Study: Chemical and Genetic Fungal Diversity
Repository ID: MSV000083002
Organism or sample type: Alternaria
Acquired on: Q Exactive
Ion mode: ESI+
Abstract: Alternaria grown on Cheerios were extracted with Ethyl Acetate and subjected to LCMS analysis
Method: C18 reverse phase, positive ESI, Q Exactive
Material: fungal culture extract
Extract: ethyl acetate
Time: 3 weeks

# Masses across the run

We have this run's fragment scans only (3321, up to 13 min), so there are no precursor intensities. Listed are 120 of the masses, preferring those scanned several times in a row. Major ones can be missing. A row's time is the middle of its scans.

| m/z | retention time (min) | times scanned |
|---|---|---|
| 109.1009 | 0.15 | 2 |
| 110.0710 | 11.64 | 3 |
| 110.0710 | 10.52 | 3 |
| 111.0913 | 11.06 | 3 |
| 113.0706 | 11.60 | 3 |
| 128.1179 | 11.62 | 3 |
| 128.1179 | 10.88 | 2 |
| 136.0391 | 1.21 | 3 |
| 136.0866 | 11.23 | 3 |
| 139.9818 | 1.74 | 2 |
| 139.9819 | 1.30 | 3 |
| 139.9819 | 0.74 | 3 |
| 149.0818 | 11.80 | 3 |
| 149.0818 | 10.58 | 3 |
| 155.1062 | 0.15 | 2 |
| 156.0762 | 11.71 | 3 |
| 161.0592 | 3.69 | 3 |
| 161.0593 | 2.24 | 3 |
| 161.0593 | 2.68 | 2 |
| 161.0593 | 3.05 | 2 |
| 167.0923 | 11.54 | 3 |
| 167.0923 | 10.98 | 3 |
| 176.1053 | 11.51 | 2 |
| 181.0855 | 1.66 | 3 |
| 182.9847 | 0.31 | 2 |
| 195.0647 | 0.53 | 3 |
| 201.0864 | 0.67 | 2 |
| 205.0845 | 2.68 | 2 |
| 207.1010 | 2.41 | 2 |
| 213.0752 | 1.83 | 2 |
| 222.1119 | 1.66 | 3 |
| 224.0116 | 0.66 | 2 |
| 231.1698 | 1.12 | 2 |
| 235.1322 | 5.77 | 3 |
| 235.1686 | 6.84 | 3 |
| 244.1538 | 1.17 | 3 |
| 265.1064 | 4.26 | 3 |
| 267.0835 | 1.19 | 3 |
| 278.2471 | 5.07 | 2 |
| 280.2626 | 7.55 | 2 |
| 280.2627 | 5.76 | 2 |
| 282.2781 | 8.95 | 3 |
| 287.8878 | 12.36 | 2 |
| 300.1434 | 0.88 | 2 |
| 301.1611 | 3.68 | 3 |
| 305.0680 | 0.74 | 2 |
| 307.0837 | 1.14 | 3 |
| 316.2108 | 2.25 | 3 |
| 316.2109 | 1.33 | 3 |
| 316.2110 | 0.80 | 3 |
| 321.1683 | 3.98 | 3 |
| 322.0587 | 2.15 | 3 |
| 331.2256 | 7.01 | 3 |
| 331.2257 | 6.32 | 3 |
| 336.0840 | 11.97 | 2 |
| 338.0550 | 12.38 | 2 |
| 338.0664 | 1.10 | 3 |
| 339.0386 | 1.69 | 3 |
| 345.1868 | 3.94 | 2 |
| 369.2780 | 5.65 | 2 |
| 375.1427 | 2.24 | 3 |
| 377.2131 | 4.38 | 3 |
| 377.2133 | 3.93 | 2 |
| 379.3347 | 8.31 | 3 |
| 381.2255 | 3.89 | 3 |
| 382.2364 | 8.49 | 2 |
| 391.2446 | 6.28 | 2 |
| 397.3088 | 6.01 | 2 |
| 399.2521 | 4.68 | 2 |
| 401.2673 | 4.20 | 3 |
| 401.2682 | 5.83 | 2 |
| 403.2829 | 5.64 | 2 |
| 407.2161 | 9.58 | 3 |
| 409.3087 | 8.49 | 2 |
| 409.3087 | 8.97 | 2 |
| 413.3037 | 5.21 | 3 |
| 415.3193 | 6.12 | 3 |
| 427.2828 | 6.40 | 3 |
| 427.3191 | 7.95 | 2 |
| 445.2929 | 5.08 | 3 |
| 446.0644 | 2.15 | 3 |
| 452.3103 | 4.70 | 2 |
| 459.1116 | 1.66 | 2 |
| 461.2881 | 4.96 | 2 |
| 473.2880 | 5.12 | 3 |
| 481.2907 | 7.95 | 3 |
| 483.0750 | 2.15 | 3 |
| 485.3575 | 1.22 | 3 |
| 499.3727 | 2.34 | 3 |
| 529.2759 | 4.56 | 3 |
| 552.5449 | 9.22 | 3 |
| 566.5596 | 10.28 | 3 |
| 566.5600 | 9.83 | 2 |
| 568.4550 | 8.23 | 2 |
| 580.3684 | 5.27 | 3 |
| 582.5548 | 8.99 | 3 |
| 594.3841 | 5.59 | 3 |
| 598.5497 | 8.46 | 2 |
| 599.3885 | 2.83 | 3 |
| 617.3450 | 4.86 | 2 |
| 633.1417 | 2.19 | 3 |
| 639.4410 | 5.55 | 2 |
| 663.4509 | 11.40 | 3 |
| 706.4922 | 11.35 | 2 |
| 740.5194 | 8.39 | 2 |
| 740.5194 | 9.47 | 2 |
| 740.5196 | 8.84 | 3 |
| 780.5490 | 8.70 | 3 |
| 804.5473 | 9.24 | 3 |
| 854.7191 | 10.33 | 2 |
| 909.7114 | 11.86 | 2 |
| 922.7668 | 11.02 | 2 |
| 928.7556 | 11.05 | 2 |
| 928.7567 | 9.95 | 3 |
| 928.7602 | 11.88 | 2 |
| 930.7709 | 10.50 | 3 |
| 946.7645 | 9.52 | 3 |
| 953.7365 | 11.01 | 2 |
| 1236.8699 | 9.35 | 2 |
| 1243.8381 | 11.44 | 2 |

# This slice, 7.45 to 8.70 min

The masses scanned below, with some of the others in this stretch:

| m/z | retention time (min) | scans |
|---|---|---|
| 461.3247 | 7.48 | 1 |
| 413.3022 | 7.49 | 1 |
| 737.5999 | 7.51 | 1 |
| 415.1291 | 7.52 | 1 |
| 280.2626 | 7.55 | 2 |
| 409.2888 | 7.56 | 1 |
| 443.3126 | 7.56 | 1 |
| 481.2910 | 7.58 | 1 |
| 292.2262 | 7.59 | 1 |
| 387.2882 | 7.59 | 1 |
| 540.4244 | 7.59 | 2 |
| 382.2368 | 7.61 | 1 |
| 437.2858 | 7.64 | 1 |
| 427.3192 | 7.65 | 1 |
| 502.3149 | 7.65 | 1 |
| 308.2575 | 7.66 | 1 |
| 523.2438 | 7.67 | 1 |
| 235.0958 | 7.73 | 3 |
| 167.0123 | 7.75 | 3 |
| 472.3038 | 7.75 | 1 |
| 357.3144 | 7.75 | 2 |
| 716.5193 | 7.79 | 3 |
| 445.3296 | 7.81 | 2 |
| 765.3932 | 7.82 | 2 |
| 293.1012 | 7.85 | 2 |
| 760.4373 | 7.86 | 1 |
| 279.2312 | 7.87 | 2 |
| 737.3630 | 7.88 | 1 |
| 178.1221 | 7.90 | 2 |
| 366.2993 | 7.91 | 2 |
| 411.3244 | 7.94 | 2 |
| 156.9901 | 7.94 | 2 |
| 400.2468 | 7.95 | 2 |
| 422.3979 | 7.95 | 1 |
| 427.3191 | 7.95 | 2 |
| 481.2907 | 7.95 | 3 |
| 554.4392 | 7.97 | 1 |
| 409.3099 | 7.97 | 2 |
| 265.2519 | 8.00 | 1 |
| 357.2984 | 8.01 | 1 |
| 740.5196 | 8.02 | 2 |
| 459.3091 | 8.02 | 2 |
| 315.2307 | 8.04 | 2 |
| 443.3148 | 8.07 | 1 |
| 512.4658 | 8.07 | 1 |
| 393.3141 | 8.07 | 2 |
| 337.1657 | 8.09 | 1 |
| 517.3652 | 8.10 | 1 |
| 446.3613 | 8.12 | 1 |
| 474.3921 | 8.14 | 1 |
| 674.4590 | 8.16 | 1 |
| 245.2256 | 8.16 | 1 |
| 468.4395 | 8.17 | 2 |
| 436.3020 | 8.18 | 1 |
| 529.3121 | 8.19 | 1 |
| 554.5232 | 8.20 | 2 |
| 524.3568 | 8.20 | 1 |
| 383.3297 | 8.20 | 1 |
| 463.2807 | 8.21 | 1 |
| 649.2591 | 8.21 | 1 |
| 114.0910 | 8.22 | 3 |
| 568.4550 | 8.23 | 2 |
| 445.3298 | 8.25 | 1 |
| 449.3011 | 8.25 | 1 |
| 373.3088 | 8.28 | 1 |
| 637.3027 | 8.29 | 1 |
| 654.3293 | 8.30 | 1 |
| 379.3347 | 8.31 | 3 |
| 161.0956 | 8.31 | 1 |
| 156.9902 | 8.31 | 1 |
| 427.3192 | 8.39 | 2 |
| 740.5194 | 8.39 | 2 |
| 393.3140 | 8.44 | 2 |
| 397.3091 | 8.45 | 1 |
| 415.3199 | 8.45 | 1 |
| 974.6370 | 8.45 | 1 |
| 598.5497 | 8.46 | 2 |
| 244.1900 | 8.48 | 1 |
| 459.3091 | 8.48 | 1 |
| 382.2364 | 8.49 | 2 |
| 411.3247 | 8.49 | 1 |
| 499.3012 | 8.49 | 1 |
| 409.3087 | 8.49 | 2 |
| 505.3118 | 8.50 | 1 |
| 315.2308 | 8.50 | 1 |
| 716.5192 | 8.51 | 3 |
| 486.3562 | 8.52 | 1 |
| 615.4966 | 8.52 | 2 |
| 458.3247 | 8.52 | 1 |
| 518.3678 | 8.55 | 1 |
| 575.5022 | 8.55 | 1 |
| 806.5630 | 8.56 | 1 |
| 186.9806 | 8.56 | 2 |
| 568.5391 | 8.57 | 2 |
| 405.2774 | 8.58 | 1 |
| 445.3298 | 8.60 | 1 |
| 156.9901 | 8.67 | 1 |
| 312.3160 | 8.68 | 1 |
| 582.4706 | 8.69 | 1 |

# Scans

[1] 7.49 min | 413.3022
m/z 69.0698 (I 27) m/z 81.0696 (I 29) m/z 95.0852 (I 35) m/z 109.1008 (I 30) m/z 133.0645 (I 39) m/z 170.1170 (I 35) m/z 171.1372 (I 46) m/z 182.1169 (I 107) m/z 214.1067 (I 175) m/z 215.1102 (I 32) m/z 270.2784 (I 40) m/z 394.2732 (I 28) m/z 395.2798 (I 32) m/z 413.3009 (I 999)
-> Low-mass fragments fit 171.1372 C10H19O2+, 170.1170 C9H16NO2+, 109.1008 C8H13+, 95.0852 C7H11+, 81.0696 C6H9+, 69.0698 C5H9+.

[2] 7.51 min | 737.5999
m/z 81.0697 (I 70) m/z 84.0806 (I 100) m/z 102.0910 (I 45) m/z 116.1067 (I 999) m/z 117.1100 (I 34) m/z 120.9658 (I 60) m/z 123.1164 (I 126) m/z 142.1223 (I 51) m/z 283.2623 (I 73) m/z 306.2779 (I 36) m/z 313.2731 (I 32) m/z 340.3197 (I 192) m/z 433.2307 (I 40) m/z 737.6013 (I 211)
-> Low-mass fragments fit 142.1223 C8H16NO+, 123.1164 C9H15+, 116.1067 C6H14NO+, 84.0806 C5H10N+, 81.0697 C6H9+. Formula candidates: C43H81N2O7+ 0.21.

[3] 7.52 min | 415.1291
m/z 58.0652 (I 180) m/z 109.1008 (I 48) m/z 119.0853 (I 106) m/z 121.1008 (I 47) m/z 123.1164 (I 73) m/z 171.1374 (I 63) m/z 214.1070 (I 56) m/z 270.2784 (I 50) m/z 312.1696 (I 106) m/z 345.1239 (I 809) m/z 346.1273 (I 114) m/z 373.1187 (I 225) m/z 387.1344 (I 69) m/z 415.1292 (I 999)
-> Likely formula C23H23ClO5 ([M+H]+, ion C23H24ClO5+).
Peak assignments: 109.1008 = C8H13+ | 119.0853 = C9H11+ | 123.1164 = C9H15+ | 345.1239 = C20H22ClO3+ | 373.1187 = C21H22ClO4+ | 387.1344 = C22H24ClO4+ | 415.1292 = C23H24ClO5+ (precursor)
Structure candidates for C23H23ClO5 [M+H]+, most likely first: CCC(C)C=C(C)C=CC1=CC2=C(Cl)C3=C(C(C)=O)C(=O)OC3(C)C(=O)C2=CO1: 20% | Rubrorotiorin, CCC(C)C=C(C)C=CC1=CC2=C(Cl)C(=O)C3(C)OC(=O)C(C(C)=O)=C3C2=CO1: 19% | not listed: 61%

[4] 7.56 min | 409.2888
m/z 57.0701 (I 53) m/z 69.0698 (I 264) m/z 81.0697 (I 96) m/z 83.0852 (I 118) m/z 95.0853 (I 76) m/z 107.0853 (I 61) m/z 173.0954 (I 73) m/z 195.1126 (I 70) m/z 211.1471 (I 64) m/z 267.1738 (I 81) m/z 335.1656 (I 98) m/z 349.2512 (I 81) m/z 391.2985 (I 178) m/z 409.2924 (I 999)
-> Low-mass fragments fit 107.0853 C8H11+, 95.0853 C7H11+, 83.0852 C6H11+, 81.0697 C6H9+, 69.0698 C5H9+, 57.0701 C4H9+.

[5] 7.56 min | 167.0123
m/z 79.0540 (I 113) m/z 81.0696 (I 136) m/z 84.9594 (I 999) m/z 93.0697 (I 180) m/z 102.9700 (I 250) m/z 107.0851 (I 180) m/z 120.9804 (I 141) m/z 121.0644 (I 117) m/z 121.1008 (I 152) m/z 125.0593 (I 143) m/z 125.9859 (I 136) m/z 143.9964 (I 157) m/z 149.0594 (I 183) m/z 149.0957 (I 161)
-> Likely calcium adduct ion: CaC5H7N2O2+.

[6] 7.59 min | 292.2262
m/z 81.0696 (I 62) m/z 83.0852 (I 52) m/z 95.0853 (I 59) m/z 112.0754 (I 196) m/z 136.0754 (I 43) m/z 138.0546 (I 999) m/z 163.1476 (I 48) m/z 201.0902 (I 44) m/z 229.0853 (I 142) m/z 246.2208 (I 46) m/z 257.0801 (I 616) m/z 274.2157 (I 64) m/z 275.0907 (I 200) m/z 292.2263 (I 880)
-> Ion formula C18H30NO2+; adduct and structure open.
Peak assignments: 81.0696 = C6H9+ | 83.0852 = C6H11+ | 95.0853 = C7H11+ | 112.0754 = C6H10NO+ | 136.0754 = C8H10NO+ | 138.0546 = C7H8NO2+ | 163.1476 = C12H19+ | 246.2208 = C17H28N+ | 274.2157 = C18H28NO+ | 292.2263 = C18H30NO2+ (precursor)

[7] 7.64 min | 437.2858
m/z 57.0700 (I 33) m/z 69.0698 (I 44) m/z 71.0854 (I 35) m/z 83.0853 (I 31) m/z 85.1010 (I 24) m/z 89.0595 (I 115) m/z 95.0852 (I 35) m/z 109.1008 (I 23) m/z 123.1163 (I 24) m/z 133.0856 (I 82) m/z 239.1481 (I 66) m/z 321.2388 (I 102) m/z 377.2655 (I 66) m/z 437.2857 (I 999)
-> Likely formula C23H42O6 ([M+Na]+, ion C23H42NaO6+).
Peak assignments: 57.0700 = C4H9+ | 69.0698 = C5H9+ | 71.0854 = C5H11+ | 83.0853 = C6H11+ | 85.1010 = C6H13+ | 95.0852 = C7H11+ | 109.1008 = C8H13+ | 123.1163 = C9H15+ | 239.1481 = C10H23O6+ | 321.2388 = C18H34NaO3+ | 377.2655 = C21H38NaO4+ | 437.2857 = C23H42NaO6+ (precursor)

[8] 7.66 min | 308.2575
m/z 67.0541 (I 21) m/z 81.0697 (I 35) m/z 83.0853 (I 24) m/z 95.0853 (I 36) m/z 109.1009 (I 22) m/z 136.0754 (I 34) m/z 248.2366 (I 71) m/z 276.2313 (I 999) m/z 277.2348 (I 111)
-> Ion formula C19H34NO2+; adduct and structure open.
Peak assignments: 248.2366 = C17H30N+ | 276.2313 = C18H30NO+

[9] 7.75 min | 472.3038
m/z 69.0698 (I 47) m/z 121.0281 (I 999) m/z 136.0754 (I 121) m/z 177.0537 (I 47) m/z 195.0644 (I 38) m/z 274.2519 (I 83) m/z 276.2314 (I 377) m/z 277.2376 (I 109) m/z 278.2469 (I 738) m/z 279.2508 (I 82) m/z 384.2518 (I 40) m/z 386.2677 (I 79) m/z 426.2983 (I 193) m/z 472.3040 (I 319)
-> Ion formula C28H42NO5+; adduct and structure open.
Peak assignments: 69.0698 = C5H9+ | 121.0281 = C7H5O2+ | 136.0754 = C8H10NO+ | 177.0537 = C10H9O3+ | 274.2519 = C19H32N+ | 276.2314 = C18H30NO+ | 278.2469 = C18H32NO+ | 384.2518 = C24H34NO3+ | 386.2677 = C24H36NO3+ | 426.2983 = C27H40NO3+ | 472.3040 = C28H42NO5+ (precursor)

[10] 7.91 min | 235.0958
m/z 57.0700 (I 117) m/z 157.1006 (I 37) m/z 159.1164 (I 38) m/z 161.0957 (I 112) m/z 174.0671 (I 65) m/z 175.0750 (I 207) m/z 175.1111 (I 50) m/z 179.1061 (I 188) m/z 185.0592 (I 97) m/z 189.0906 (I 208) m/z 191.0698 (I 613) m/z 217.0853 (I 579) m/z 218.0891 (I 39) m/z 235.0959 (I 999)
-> Likely formula C13H14O4 ([M+H]+, ion C13H15O4+).
Peak assignments: 57.0700 = C4H9+ | 157.1006 = C12H13+ | 161.0957 = C11H13O+ | 174.0671 = C11H10O2+• | 175.0750 = C11H11O2+ | 179.1061 = C11H15O2+ | 185.0592 = C12H9O2+ | 189.0906 = C12H13O2+ | 191.0698 = C11H11O3+ | 217.0853 = C13H13O3+ | 235.0959 = C13H15O4+ (precursor)

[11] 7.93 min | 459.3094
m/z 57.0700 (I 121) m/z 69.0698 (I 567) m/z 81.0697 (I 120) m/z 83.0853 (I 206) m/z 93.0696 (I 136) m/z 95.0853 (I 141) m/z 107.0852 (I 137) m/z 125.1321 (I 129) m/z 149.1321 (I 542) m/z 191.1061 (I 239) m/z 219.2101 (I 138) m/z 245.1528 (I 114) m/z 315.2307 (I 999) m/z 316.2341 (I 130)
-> Ion formula C28H43O5+; adduct and structure open. Likely class: Prenol lipids.
Peak assignments: 57.0700 = C4H9+ | 69.0698 = C5H9+ | 81.0697 = C6H9+ | 83.0853 = C6H11+ | 93.0696 = C7H9+ | 95.0853 = C7H11+ | 107.0852 = C8H11+ | 125.1321 = C9H17+ | 149.1321 = C11H17+ | 191.1061 = C12H15O2+ | 219.2101 = C16H27+ | 245.1528 = C16H21O2+ | 315.2307 = C21H31O2+

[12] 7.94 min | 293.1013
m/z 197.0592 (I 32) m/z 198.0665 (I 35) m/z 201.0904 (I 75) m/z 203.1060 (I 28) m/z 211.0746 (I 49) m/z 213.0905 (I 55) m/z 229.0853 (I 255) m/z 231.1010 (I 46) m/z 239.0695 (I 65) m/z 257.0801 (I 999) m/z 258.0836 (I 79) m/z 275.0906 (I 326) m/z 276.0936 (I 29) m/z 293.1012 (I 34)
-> Neutral formula C15H16O6 ([M+H]+); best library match Altenuene, SMILES COc1cc(O)c2c(c1)C1=CC(O)C(O)CC1(C)OC2=O.
Peak assignments: 197.0592 = C13H9O2+ | 201.0904 = C13H13O2+ | 203.1060 = C13H15O2+ | 211.0746 = C14H11O2+ | 213.0905 = C14H13O2+ | 229.0853 = C14H13O3+ | 231.1010 = C14H15O3+ | 239.0695 = C15H11O3+ | 257.0801 = C15H13O4+ | 275.0906 = C15H15O5+ | 293.1012 = C15H17O6+ (precursor)

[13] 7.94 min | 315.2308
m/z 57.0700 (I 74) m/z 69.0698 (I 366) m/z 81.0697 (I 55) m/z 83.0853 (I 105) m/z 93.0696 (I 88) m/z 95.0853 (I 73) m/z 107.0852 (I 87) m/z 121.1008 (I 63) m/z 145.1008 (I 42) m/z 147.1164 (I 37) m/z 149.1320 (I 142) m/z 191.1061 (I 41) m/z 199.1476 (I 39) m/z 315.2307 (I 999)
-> Ion formula C21H31O2+; adduct and structure open.
Peak assignments: 57.0700 = C4H9+ | 69.0698 = C5H9+ | 81.0697 = C6H9+ | 83.0853 = C6H11+ | 93.0696 = C7H9+ | 95.0853 = C7H11+ | 107.0852 = C8H11+ | 145.1008 = C11H13+ | 147.1164 = C11H15+ | 149.1320 = C11H17+ | 191.1061 = C12H15O2+ | 199.1476 = C15H19+ | 315.2307 = C21H31O2+ (precursor)

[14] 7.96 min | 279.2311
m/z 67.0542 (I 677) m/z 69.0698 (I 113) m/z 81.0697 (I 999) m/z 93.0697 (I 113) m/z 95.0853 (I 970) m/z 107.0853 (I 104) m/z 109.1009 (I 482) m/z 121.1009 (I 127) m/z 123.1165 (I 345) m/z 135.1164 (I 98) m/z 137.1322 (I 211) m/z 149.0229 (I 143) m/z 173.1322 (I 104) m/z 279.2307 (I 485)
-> Ion formula C18H31O2+; adduct and structure open. Likely class: Fatty Acyls.
Peak assignments: 67.0542 = C5H7+ | 69.0698 = C5H9+ | 81.0697 = C6H9+ | 93.0697 = C7H9+ | 95.0853 = C7H11+ | 107.0853 = C8H11+ | 109.1009 = C8H13+ | 123.1165 = C9H15+ | 135.1164 = C10H15+ | 137.1322 = C10H17+ | 279.2307 = C18H31O2+ (precursor)

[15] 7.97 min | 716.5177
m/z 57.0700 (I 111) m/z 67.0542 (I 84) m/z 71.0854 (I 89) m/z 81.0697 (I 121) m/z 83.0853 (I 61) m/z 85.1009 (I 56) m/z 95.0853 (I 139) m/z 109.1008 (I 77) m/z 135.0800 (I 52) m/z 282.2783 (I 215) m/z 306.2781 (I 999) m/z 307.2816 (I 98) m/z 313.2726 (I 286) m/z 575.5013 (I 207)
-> Lipid PE 34:2 (C39H74NO8P, [M+H]+); chains and positions are not fixed.
Peak assignments: 57.0700 = C4H9+ | 67.0542 = C5H7+ | 71.0854 = C5H11+ | 81.0697 = C6H9+ | 83.0853 = C6H11+ | 85.1009 = C6H13+ | 95.0853 = C7H11+ | 109.1008 = C8H13+ | 135.0800 = C9H11O+ | 282.2783 = C18H36NO+ | 306.2781 = C20H36NO+ | 313.2726 = C19H37O3+ | 575.5013 = C37H67O4+

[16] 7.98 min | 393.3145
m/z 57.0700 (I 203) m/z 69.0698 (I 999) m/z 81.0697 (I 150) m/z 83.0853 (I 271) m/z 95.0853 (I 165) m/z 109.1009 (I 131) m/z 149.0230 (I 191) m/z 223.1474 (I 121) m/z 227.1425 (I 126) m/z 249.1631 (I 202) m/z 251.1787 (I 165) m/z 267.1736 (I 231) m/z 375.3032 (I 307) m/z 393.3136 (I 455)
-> Ion formula C28H41O+; adduct and structure open. Likely class: Steroids and steroid derivatives.
Peak assignments: 57.0700 = C4H9+ | 69.0698 = C5H9+ | 81.0697 = C6H9+ | 83.0853 = C6H11+ | 95.0853 = C7H11+ | 109.1009 = C8H13+ | 223.1474 = C17H19+ | 227.1425 = C16H19O+ | 249.1631 = C19H21+ | 251.1787 = C19H23+ | 267.1736 = C19H23O+ | 375.3032 = C28H39+ | 393.3136 = C28H41O+ (precursor)

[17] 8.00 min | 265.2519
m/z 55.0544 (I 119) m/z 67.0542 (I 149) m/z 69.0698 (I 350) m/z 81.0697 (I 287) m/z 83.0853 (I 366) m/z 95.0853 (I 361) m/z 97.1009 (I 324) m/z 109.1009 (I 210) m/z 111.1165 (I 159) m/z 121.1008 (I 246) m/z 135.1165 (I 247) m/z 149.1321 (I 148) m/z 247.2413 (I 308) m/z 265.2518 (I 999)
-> Ion formula C18H33O+; adduct and structure open. Likely class: Fatty Acyls.
Peak assignments: 55.0544 = C4H7+ | 67.0542 = C5H7+ | 69.0698 = C5H9+ | 81.0697 = C6H9+ | 83.0853 = C6H11+ | 95.0853 = C7H11+ | 97.1009 = C7H13+ | 109.1009 = C8H13+ | 111.1165 = C8H15+ | 135.1165 = C10H15+ | 149.1321 = C11H17+ | 247.2413 = C18H31+ | 265.2518 = C18H33O+ (precursor)

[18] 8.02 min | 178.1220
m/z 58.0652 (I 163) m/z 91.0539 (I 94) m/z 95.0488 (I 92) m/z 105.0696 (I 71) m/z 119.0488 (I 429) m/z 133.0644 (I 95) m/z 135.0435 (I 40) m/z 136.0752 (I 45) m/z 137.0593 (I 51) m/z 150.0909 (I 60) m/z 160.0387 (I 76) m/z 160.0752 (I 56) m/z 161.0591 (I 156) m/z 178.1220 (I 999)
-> Ion formula C11H16NO+; adduct and structure open.
Peak assignments: 58.0652 = C3H8N+ | 91.0539 = C7H7+ | 95.0488 = C6H7O+ | 105.0696 = C8H9+ | 119.0488 = C8H7O+ | 133.0644 = C9H9O+ | 136.0752 = C8H10NO+ | 150.0909 = C9H12NO+ | 178.1220 = C11H16NO+ (precursor)
Structure candidates for C11H16NO [M]+, most likely first: (2-formylphenyl)methyl-trimethylazanium, C[N+](C)(C)Cc1ccccc1C=O: 25% | trimethyl(phenacyl)azanium, C[N+](C)(C)CC(=O)c1ccccc1: 4% | (3-formylphenyl)methyl-trimethylazanium, C[N+](C)(C)Cc1cccc(C=O)c1: 3% | not listed: 68%

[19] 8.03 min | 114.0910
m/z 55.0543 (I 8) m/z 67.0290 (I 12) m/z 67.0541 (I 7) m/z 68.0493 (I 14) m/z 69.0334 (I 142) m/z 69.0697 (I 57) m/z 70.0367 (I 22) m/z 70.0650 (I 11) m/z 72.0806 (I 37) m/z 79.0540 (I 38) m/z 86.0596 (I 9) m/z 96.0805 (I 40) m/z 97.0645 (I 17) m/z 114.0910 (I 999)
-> Ion formula C6H12NO+; adduct and structure open.
Peak assignments: 55.0543 = C4H7+ | 67.0541 = C5H7+ | 68.0493 = C4H6N+ | 69.0334 = C4H5O+ | 69.0697 = C5H9+ | 70.0650 = C4H8N+ | 72.0806 = C4H10N+ | 79.0540 = C6H7+ | 86.0596 = C4H8NO+ | 96.0805 = C6H10N+ | 97.0645 = C6H9O+ | 114.0910 = C6H12NO+ (precursor)

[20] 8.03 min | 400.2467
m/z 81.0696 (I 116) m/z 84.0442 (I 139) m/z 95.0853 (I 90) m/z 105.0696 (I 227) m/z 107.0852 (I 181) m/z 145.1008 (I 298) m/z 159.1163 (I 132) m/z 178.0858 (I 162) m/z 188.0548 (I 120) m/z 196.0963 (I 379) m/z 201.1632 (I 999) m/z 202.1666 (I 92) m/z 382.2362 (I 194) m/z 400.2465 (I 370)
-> Neutral formula C24H33NO4 ([M+H]+); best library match Altersetin, SMILES CC=CC=CC1C=CC2CC(C)CCC2C1(C)C(O)=C1C(=O)C(C(C)O)N=C1O. The spectrum does not separate it from CC=CC=CC1C=CC2CC(C)CCC2C1(C)C(=O)c1c(O)[nH]c(C(C)O)c1O.
Peak assignments: 81.0696 = C6H9+ | 84.0442 = C4H6NO+ | 95.0853 = C7H11+ | 105.0696 = C8H9+ | 107.0852 = C8H11+ | 145.1008 = C11H13+ | 159.1163 = C12H15+ | 178.0858 = C10H12NO2+ | 196.0963 = C10H14NO3+ | 201.1632 = C15H21+ | 382.2362 = C24H32NO3+ | 400.2465 = C24H34NO4+ (precursor)

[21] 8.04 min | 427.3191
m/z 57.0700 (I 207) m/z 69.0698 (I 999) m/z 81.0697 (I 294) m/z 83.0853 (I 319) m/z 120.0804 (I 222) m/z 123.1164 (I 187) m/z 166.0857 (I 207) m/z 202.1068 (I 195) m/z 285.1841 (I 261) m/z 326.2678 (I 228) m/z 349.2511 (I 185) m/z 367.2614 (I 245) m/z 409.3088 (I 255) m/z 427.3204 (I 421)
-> The ion is best explained as C28H43O3+.
Peak assignments: 57.0700 = C4H9+ | 69.0698 = C5H9+ | 81.0697 = C6H9+ | 83.0853 = C6H11+ | 123.1164 = C9H15+ | 285.1841 = C19H25O2+ | 349.2511 = C25H33O+ | 367.2614 = C25H35O2+ | 409.3088 = C28H41O2+ | 427.3204 = C28H43O3+ (precursor)

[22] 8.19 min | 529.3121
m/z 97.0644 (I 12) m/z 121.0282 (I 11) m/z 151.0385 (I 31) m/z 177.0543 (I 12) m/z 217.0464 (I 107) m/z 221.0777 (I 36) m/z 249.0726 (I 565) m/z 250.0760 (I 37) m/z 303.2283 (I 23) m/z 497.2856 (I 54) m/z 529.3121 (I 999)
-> Likely formula C29H46O7 ([M+Na]+, ion C29H46NaO7+).
Peak assignments: 151.0385 = C8H7O3+ | 217.0464 = C10H10NaO4+ | 221.0777 = C10H14NaO4+ | 249.0726 = C11H14NaO5+ | 303.2283 = C18H32NaO2+ | 497.2856 = C28H42NaO6+ | 529.3121 = C29H46NaO7+ (precursor)

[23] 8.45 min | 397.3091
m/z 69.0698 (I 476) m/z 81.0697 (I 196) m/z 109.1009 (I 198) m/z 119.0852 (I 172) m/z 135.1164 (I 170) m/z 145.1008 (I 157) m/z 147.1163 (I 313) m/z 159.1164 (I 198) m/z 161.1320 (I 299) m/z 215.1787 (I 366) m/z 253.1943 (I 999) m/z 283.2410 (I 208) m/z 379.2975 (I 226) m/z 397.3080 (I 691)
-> Ion formula C27H41O2+; adduct and structure open.
Peak assignments: 69.0698 = C5H9+ | 81.0697 = C6H9+ | 109.1009 = C8H13+ | 119.0852 = C9H11+ | 135.1164 = C10H15+ | 145.1008 = C11H13+ | 147.1163 = C11H15+ | 159.1164 = C12H15+ | 161.1320 = C12H17+ | 215.1787 = C16H23+ | 253.1943 = C19H25+ | 283.2410 = C21H31+ | 379.2975 = C27H39O+ | 397.3080 = C27H41O2+ (precursor)

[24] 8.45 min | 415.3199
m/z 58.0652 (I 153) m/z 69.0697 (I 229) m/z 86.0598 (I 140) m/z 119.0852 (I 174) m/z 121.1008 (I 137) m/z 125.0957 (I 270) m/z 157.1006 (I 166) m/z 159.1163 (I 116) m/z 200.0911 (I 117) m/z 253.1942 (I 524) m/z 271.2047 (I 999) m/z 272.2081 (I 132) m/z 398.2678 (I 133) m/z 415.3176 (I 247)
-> Tentatively diosgenin, CC1CCC2(OC1)OC1CC3C4CC=C5CC(O)CCC5(C)C4CCC3(C)C1C2C (C27H42O3, [M+H]+).
Peak assignments: 69.0697 = C5H9+ | 119.0852 = C9H11+ | 125.0957 = C8H13O+ | 157.1006 = C12H13+ | 159.1163 = C12H15+ | 253.1942 = C19H25+ | 271.2047 = C19H27O+ | 415.3176 = C27H43O3+ (precursor)
Structure candidates for C27H42O3 [M+H]+, most likely first: diosgenin, CC1CCC2(OC1)OC1CC3C4CC=C5CC(O)CCC5(C)C4CCC3(C)C1C2C: 53% | CC1CCC2(OC1)OC1CC3C4CC(O)C5CC=CCC5(C)C4CCC3(C)C1C2C: 5% | Pseudodiosgenin, CC1=C(CCC(C)CO)OC2CC3C4CC=C5CC(O)CCC5(C)C4CCC3(C)C12: 4% | not listed: 38%

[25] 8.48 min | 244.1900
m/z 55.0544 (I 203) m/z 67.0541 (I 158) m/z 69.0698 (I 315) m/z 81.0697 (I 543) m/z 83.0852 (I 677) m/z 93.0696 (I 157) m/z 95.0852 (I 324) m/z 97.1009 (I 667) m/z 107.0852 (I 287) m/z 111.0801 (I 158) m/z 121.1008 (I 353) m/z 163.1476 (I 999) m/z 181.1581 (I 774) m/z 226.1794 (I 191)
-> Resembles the [M+H]+ spectrum of Brassylic acid (O=C(O)CCCCCCCCCCCC(=O)O, m/z 245.1747); the precursor differs by +HN -O. That gives C13H25NO3 ([M+H]+). Reads as O replaced by NH (such as acid to amide). The scaffold is a hypothesis.
Peak assignments: 55.0544 = C4H7+ | 67.0541 = C5H7+ | 69.0698 = C5H9+ | 81.0697 = C6H9+ | 83.0852 = C6H11+ | 93.0696 = C7H9+ | 95.0852 = C7H11+ | 97.1009 = C7H13+ | 107.0852 = C8H11+ | 111.0801 = C7H11O+ | 163.1476 = C12H19+ | 181.1581 = C12H21O+ | 226.1794 = C13H24NO2+

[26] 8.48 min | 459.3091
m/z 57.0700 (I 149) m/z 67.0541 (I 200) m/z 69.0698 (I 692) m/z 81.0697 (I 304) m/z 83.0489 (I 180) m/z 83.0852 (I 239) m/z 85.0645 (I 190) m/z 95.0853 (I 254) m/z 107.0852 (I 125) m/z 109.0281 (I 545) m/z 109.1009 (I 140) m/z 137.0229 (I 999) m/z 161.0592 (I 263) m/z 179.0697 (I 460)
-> Ion formula C28H43O5+; adduct and structure open.
Peak assignments: 57.0700 = C4H9+ | 67.0541 = C5H7+ | 69.0698 = C5H9+ | 81.0697 = C6H9+ | 83.0489 = C5H7O+ | 83.0852 = C6H11+ | 85.0645 = C5H9O+ | 95.0853 = C7H11+ | 107.0852 = C8H11+ | 109.0281 = C6H5O2+ | 109.1009 = C8H13+ | 137.0229 = C7H5O3+ | 161.0592 = C10H9O2+ | 179.0697 = C10H11O3+

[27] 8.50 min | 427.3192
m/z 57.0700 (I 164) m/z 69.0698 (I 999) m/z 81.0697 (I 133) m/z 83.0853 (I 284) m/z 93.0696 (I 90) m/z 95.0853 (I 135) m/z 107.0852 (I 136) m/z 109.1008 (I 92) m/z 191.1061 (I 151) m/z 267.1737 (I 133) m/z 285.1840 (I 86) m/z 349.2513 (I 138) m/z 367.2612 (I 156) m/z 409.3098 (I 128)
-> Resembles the [M+H]+ spectrum of Ergosterol peroxide (CC(C)C(C)C=CC(C)C1CCC2C1(C)CCC1C23C=CC2(CC(O)CCC12C)OO3, m/z 429.3363); the precursor differs by -H2. That gives C28H42O3 ([M+H]+). The link is tentative.
Peak assignments: 57.0700 = C4H9+ | 69.0698 = C5H9+ | 81.0697 = C6H9+ | 83.0853 = C6H11+ | 93.0696 = C7H9+ | 95.0853 = C7H11+ | 107.0852 = C8H11+ | 109.1008 = C8H13+ | 191.1061 = C12H15O2+ | 267.1737 = C19H23O+ | 409.3098 = C28H41O2+

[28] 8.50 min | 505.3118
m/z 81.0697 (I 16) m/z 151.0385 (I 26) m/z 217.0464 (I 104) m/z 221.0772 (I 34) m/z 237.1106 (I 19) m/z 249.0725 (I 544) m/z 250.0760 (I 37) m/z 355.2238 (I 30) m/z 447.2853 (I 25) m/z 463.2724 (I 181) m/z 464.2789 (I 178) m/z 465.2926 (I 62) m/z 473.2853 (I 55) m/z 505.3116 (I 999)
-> Likely formula C27H46O7 ([M+Na]+, ion C27H46NaO7+).
Peak assignments: 151.0385 = C8H7O3+ | 217.0464 = C10H10NaO4+ | 221.0772 = C10H14NaO4+ | 249.0725 = C11H14NaO5+ | 355.2238 = C21H32NaO3+ | 473.2853 = C26H42NaO6+ | 505.3116 = C27H46NaO7+ (precursor)

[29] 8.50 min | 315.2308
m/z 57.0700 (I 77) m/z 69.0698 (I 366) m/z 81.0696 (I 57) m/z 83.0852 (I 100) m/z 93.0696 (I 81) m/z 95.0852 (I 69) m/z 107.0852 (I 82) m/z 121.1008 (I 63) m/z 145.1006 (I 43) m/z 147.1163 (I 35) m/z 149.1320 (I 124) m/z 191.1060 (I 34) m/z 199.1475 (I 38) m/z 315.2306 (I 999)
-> Ion formula C21H31O2+; adduct and structure open.
Peak assignments: 57.0700 = C4H9+ | 69.0698 = C5H9+ | 81.0696 = C6H9+ | 83.0852 = C6H11+ | 93.0696 = C7H9+ | 95.0852 = C7H11+ | 107.0852 = C8H11+ | 145.1006 = C11H13+ | 147.1163 = C11H15+ | 149.1320 = C11H17+ | 191.1060 = C12H15O2+ | 199.1475 = C15H19+ | 315.2306 = C21H31O2+ (precursor)

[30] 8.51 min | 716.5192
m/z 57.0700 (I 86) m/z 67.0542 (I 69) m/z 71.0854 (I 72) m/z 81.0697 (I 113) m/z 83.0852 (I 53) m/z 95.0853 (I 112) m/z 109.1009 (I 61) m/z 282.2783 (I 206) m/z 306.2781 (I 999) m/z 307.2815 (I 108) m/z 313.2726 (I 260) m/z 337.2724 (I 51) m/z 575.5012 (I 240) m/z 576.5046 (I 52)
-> Lipid PE 34:2 (C39H74NO8P, [M+H]+); chains and positions are not fixed.
Peak assignments: 57.0700 = C4H9+ | 67.0542 = C5H7+ | 71.0854 = C5H11+ | 81.0697 = C6H9+ | 83.0852 = C6H11+ | 95.0853 = C7H11+ | 109.1009 = C8H13+ | 282.2783 = C18H36NO+ | 306.2781 = C20H36NO+ | 313.2726 = C19H37O3+ | 337.2724 = C21H37O3+ | 575.5012 = C37H67O4+

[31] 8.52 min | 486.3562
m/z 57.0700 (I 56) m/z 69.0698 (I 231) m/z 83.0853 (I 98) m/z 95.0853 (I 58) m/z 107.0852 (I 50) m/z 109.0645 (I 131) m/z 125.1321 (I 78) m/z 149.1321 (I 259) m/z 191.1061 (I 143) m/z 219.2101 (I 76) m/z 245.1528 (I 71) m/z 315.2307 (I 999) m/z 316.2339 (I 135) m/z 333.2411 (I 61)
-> Ion formula probably C30H48NO4+. Another ion of the same compound would help confirm this.
Peak assignments: 57.0700 = C4H9+ | 69.0698 = C5H9+ | 83.0853 = C6H11+ | 95.0853 = C7H11+ | 107.0852 = C8H11+ | 109.0645 = C7H9O+ | 125.1321 = C9H17+ | 149.1321 = C11H17+ | 191.1061 = C12H15O2+ | 219.2101 = C16H27+ | 245.1528 = C16H21O2+ | 315.2307 = C21H31O2+ | 333.2411 = C21H33O3+

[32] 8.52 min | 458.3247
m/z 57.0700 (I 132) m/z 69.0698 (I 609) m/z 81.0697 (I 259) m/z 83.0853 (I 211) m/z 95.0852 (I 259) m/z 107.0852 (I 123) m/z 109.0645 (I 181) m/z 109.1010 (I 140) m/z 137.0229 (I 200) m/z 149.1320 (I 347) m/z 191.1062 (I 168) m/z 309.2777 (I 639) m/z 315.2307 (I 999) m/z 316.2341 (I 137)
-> Ion formula C28H44NO4+; adduct and structure open.
Peak assignments: 57.0700 = C4H9+ | 69.0698 = C5H9+ | 81.0697 = C6H9+ | 83.0853 = C6H11+ | 95.0852 = C7H11+ | 107.0852 = C8H11+ | 109.0645 = C7H9O+ | 109.1010 = C8H13+ | 137.0229 = C7H5O3+ | 149.1320 = C11H17+ | 191.1062 = C12H15O2+ | 309.2777 = C20H37O2+ | 315.2307 = C21H31O2+

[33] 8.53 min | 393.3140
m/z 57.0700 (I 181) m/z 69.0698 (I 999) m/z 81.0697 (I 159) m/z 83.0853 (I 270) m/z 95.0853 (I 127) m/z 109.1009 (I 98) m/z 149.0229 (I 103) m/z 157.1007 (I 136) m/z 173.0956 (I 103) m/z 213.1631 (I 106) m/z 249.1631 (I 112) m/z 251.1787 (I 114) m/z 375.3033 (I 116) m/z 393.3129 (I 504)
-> Ion formula C28H41O+; adduct and structure open.
Peak assignments: 57.0700 = C4H9+ | 69.0698 = C5H9+ | 81.0697 = C6H9+ | 83.0853 = C6H11+ | 95.0853 = C7H11+ | 109.1009 = C8H13+ | 157.1007 = C12H13+ | 173.0956 = C12H13O+ | 213.1631 = C16H21+ | 249.1631 = C19H21+ | 251.1787 = C19H23+ | 375.3033 = C28H39+ | 393.3129 = C28H41O+ (precursor)

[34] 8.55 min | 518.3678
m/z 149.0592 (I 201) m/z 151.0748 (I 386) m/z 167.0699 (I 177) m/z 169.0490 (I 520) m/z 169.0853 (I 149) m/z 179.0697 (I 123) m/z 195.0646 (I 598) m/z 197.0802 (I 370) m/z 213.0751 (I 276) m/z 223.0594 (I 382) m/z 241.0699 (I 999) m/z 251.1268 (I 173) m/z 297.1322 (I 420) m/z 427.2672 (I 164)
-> Likely formula C27H48O8 ([M+NH4]+, ion C27H52NO8+).
Peak assignments: 149.0592 = C9H9O2+ | 151.0748 = C9H11O2+ | 167.0699 = C9H11O3+ | 169.0490 = C8H9O4+ | 169.0853 = C9H13O3+ | 179.0697 = C10H11O3+ | 195.0646 = C10H11O4+ | 197.0802 = C10H13O4+ | 213.0751 = C10H13O5+ | 223.0594 = C11H11O5+ | 241.0699 = C11H13O6+ | 251.1268 = C14H19O4+

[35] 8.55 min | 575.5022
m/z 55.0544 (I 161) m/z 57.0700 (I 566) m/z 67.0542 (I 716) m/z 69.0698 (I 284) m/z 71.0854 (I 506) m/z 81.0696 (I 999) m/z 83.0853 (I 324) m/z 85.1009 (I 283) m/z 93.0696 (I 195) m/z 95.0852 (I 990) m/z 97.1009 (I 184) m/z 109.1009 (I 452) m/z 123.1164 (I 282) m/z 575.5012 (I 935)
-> Ion formula C37H67O4+; adduct and structure open. Likely class: Glycerolipids.
Peak assignments: 55.0544 = C4H7+ | 57.0700 = C4H9+ | 67.0542 = C5H7+ | 69.0698 = C5H9+ | 71.0854 = C5H11+ | 81.0696 = C6H9+ | 83.0853 = C6H11+ | 85.1009 = C6H13+ | 93.0696 = C7H9+ | 95.0852 = C7H11+ | 97.1009 = C7H13+ | 109.1009 = C8H13+ | 123.1164 = C9H15+ | 575.5012 = C37H67O4+ (precursor)

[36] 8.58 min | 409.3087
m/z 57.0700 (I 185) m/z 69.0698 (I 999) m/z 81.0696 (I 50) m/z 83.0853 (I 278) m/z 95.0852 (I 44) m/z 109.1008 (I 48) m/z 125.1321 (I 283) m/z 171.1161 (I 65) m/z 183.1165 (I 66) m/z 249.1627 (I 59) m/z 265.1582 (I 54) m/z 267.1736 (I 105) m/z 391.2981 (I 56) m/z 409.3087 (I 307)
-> Ion formula C28H41O2+; adduct and structure open.
Peak assignments: 57.0700 = C4H9+ | 69.0698 = C5H9+ | 81.0696 = C6H9+ | 83.0853 = C6H11+ | 95.0852 = C7H11+ | 109.1008 = C8H13+ | 125.1321 = C9H17+ | 171.1161 = C13H15+ | 183.1165 = C14H15+ | 249.1627 = C19H21+ | 265.1582 = C19H21O+ | 267.1736 = C19H23O+ | 391.2981 = C28H39O+ | 409.3087 = C28H41O2+ (precursor)
Structure candidates for C28H40O2 [M+H]+, most likely first: Tricholimbrin C, Cc1c2c(cc3c1CCC1(C)C3C(=O)CC1C(C)C=CC(C)C(C)C)CCC(O)C2: 8% | Citreoanthrasteroide A, Cc1c2c(cc3c1C(=O)CC1(C)C3CCC1C(C)C=CC(C)C(C)C)CCC(O)C2: 3% | not listed: 89%

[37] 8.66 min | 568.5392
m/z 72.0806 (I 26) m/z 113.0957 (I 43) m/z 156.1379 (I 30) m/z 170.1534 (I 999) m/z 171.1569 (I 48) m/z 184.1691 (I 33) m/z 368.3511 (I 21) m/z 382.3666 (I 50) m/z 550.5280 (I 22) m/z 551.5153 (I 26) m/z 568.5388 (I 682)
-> Ion formula probably C34H70N3O3+. Another ion of the same compound would help confirm this.
Peak assignments: 113.0957 = C7H13O+ | 170.1534 = C10H20NO+ | 382.3666 = C24H48NO2+ | 568.5388 = C34H70N3O3+ (precursor)

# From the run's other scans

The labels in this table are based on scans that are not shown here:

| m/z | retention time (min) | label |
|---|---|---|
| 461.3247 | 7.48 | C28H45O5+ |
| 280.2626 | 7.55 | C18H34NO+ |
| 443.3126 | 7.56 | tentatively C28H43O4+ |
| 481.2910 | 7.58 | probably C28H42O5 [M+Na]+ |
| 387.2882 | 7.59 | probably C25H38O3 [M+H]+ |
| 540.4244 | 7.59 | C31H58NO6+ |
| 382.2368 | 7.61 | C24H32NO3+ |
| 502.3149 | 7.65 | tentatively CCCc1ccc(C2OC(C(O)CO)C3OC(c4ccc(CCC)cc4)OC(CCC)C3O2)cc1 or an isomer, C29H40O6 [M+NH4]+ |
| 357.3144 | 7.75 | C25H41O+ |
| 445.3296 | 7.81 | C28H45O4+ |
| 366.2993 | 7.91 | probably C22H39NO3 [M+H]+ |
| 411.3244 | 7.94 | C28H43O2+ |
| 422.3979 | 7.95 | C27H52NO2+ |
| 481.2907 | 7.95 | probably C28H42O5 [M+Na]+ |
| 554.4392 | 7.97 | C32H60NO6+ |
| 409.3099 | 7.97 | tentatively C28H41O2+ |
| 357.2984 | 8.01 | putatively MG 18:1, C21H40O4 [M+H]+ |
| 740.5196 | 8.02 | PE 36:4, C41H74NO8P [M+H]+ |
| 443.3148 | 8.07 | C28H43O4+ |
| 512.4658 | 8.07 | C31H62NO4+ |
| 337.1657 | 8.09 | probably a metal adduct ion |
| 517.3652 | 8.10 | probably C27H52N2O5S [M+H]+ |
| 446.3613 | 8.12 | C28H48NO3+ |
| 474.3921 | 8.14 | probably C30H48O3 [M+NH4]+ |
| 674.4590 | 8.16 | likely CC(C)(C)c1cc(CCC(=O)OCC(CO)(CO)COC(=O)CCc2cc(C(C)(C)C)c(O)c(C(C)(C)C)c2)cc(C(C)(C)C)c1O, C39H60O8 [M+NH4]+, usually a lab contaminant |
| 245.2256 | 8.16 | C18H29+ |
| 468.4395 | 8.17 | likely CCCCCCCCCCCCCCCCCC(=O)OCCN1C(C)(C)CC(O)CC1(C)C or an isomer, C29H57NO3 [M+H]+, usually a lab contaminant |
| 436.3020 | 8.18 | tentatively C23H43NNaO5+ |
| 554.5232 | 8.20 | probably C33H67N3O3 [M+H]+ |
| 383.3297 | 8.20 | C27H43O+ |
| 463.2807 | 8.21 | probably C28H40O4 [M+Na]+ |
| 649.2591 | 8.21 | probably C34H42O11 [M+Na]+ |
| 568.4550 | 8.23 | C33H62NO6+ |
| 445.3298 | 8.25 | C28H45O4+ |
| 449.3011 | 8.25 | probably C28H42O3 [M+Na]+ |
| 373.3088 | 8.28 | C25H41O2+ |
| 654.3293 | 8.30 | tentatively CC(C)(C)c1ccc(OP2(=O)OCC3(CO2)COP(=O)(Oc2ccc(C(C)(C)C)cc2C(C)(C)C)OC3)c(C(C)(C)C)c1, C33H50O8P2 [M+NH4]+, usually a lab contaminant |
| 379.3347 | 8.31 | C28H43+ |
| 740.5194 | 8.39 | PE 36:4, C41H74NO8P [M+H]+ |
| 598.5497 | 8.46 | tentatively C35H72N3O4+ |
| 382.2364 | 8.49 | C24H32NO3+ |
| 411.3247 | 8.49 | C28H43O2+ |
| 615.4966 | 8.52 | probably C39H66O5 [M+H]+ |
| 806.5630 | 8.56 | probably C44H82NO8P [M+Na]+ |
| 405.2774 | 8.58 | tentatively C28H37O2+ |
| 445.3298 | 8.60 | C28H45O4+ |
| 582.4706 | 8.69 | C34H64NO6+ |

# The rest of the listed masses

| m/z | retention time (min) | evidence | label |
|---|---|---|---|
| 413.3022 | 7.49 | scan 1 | unknown |
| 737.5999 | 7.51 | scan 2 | unknown |
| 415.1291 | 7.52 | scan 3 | probably C23H23ClO5 [M+H]+ |
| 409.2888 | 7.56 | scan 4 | unknown |
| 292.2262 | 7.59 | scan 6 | C18H30NO2+ |
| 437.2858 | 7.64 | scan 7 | probably C23H42O6 [M+Na]+ |
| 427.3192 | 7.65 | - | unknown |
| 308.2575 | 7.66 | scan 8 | C19H34NO2+ |
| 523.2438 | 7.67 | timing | probably [M+K]+ of the molecule that gives 502.3149 (C29H40O6) |
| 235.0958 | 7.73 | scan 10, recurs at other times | probably C13H14O4 [M+H]+ (perhaps background, or a peak's tail) |
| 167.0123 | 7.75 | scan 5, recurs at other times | probably a calcium adduct ion (perhaps background, or a peak's tail) |
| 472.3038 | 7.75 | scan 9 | C28H42NO5+ |
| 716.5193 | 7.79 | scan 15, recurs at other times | PE 34:2, C39H74NO8P [M+H]+ (perhaps background, or a peak's tail) |
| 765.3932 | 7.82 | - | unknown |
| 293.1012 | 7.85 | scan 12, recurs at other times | putatively Altenuene, C15H16O6 [M+H]+ (perhaps background, or a peak's tail) |
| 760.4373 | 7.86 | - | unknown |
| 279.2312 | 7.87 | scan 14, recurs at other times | C18H31O2+ (perhaps background, or a peak's tail) |
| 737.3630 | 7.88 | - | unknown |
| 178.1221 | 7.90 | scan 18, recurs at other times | C11H16NO+ (perhaps background, or a peak's tail) |
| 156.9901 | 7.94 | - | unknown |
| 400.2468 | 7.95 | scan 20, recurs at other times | putatively Altersetin or an isomer, C24H33NO4 [M+H]+ (perhaps background, or a peak's tail) |
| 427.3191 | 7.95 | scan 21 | C28H43O3+ |
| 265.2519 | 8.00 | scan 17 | C18H33O+ |
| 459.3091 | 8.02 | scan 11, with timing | probably [M+H]+ of the molecule that gives 481.2907 (C28H42O5) |
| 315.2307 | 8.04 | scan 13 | C21H31O2+ |
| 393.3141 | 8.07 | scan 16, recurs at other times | C28H41O+ (perhaps background, or a peak's tail) |
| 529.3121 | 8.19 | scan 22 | probably C29H46O7 [M+Na]+ |
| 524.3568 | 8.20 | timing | probably [M+NH4]+ of the molecule that gives 529.3121 (C29H46O7) |
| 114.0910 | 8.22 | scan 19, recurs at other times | C6H12NO+ (perhaps background, or a peak's tail) |
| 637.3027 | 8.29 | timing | probably [M+H]+ of the molecule that gives 654.3293 (C33H50O8P2), usually a lab contaminant |
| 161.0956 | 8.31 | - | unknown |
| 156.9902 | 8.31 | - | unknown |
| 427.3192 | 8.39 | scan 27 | probably C28H42O3 [M+H]+ |
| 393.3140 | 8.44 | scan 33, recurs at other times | C28H41O+ (perhaps background, or a peak's tail) |
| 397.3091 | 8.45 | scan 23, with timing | probably [M+H-H2O]+ of the molecule that gives 415.3199 (tentatively diosgenin) |
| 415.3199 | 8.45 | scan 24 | tentatively diosgenin, C27H42O3 [M+H]+ |
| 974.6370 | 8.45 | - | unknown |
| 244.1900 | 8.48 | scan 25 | probably C13H25NO3 [M+H]+ |
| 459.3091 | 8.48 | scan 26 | C28H43O5+ |
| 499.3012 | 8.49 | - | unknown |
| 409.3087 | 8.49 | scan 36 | C28H41O2+ |
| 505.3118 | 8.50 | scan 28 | probably C27H46O7 [M+Na]+ |
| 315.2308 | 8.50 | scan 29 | C21H31O2+ |
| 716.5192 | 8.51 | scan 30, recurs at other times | PE 34:2, C39H74NO8P [M+H]+ (perhaps background, or a peak's tail) |
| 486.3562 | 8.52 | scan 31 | tentatively C30H48NO4+ |
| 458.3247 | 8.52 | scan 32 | C28H44NO4+ |
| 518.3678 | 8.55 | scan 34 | probably C27H48O8 [M+NH4]+ |
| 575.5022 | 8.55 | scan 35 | C37H67O4+ |
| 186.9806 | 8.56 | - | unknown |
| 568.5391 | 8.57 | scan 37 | tentatively C34H70N3O3+ |
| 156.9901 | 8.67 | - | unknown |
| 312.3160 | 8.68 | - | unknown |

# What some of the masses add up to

- At 7.65 min, 2 masses probably come from one molecule, tentatively CCCc1ccc(C2OC(C(O)CO)C3OC(c4ccc(CCC)cc4)OC(CCC)C3O2)cc1 or an isomer (C29H40O6): 502.3149 [M+NH4]+ and 523.2438 [M+K]+.
- At 7.95 min, 2 masses probably come from one molecule, C28H42O5: 481.2907 [M+Na]+ and 459.3091 [M+H]+.
- At 8.19 min, 2 masses probably come from one molecule, C29H46O7: 529.3121 [M+Na]+ and 524.3568 [M+NH4]+.
- At 8.30 min, 2 masses probably come from one molecule, tentatively CC(C)(C)c1ccc(OP2(=O)OCC3(CO2)COP(=O)(Oc2ccc(C(C)(C)C)cc2C(C)(C)C)OC3)c(C(C)(C)C)c1 (C33H50O8P2), usually a lab contaminant: 654.3293 [M+NH4]+ and 637.3027 [M+H]+.
- At 8.45 min, 2 masses probably come from one molecule, tentatively diosgenin (C27H42O3): 415.3199 [M+H]+ and 397.3091 [M+H-H2O]+.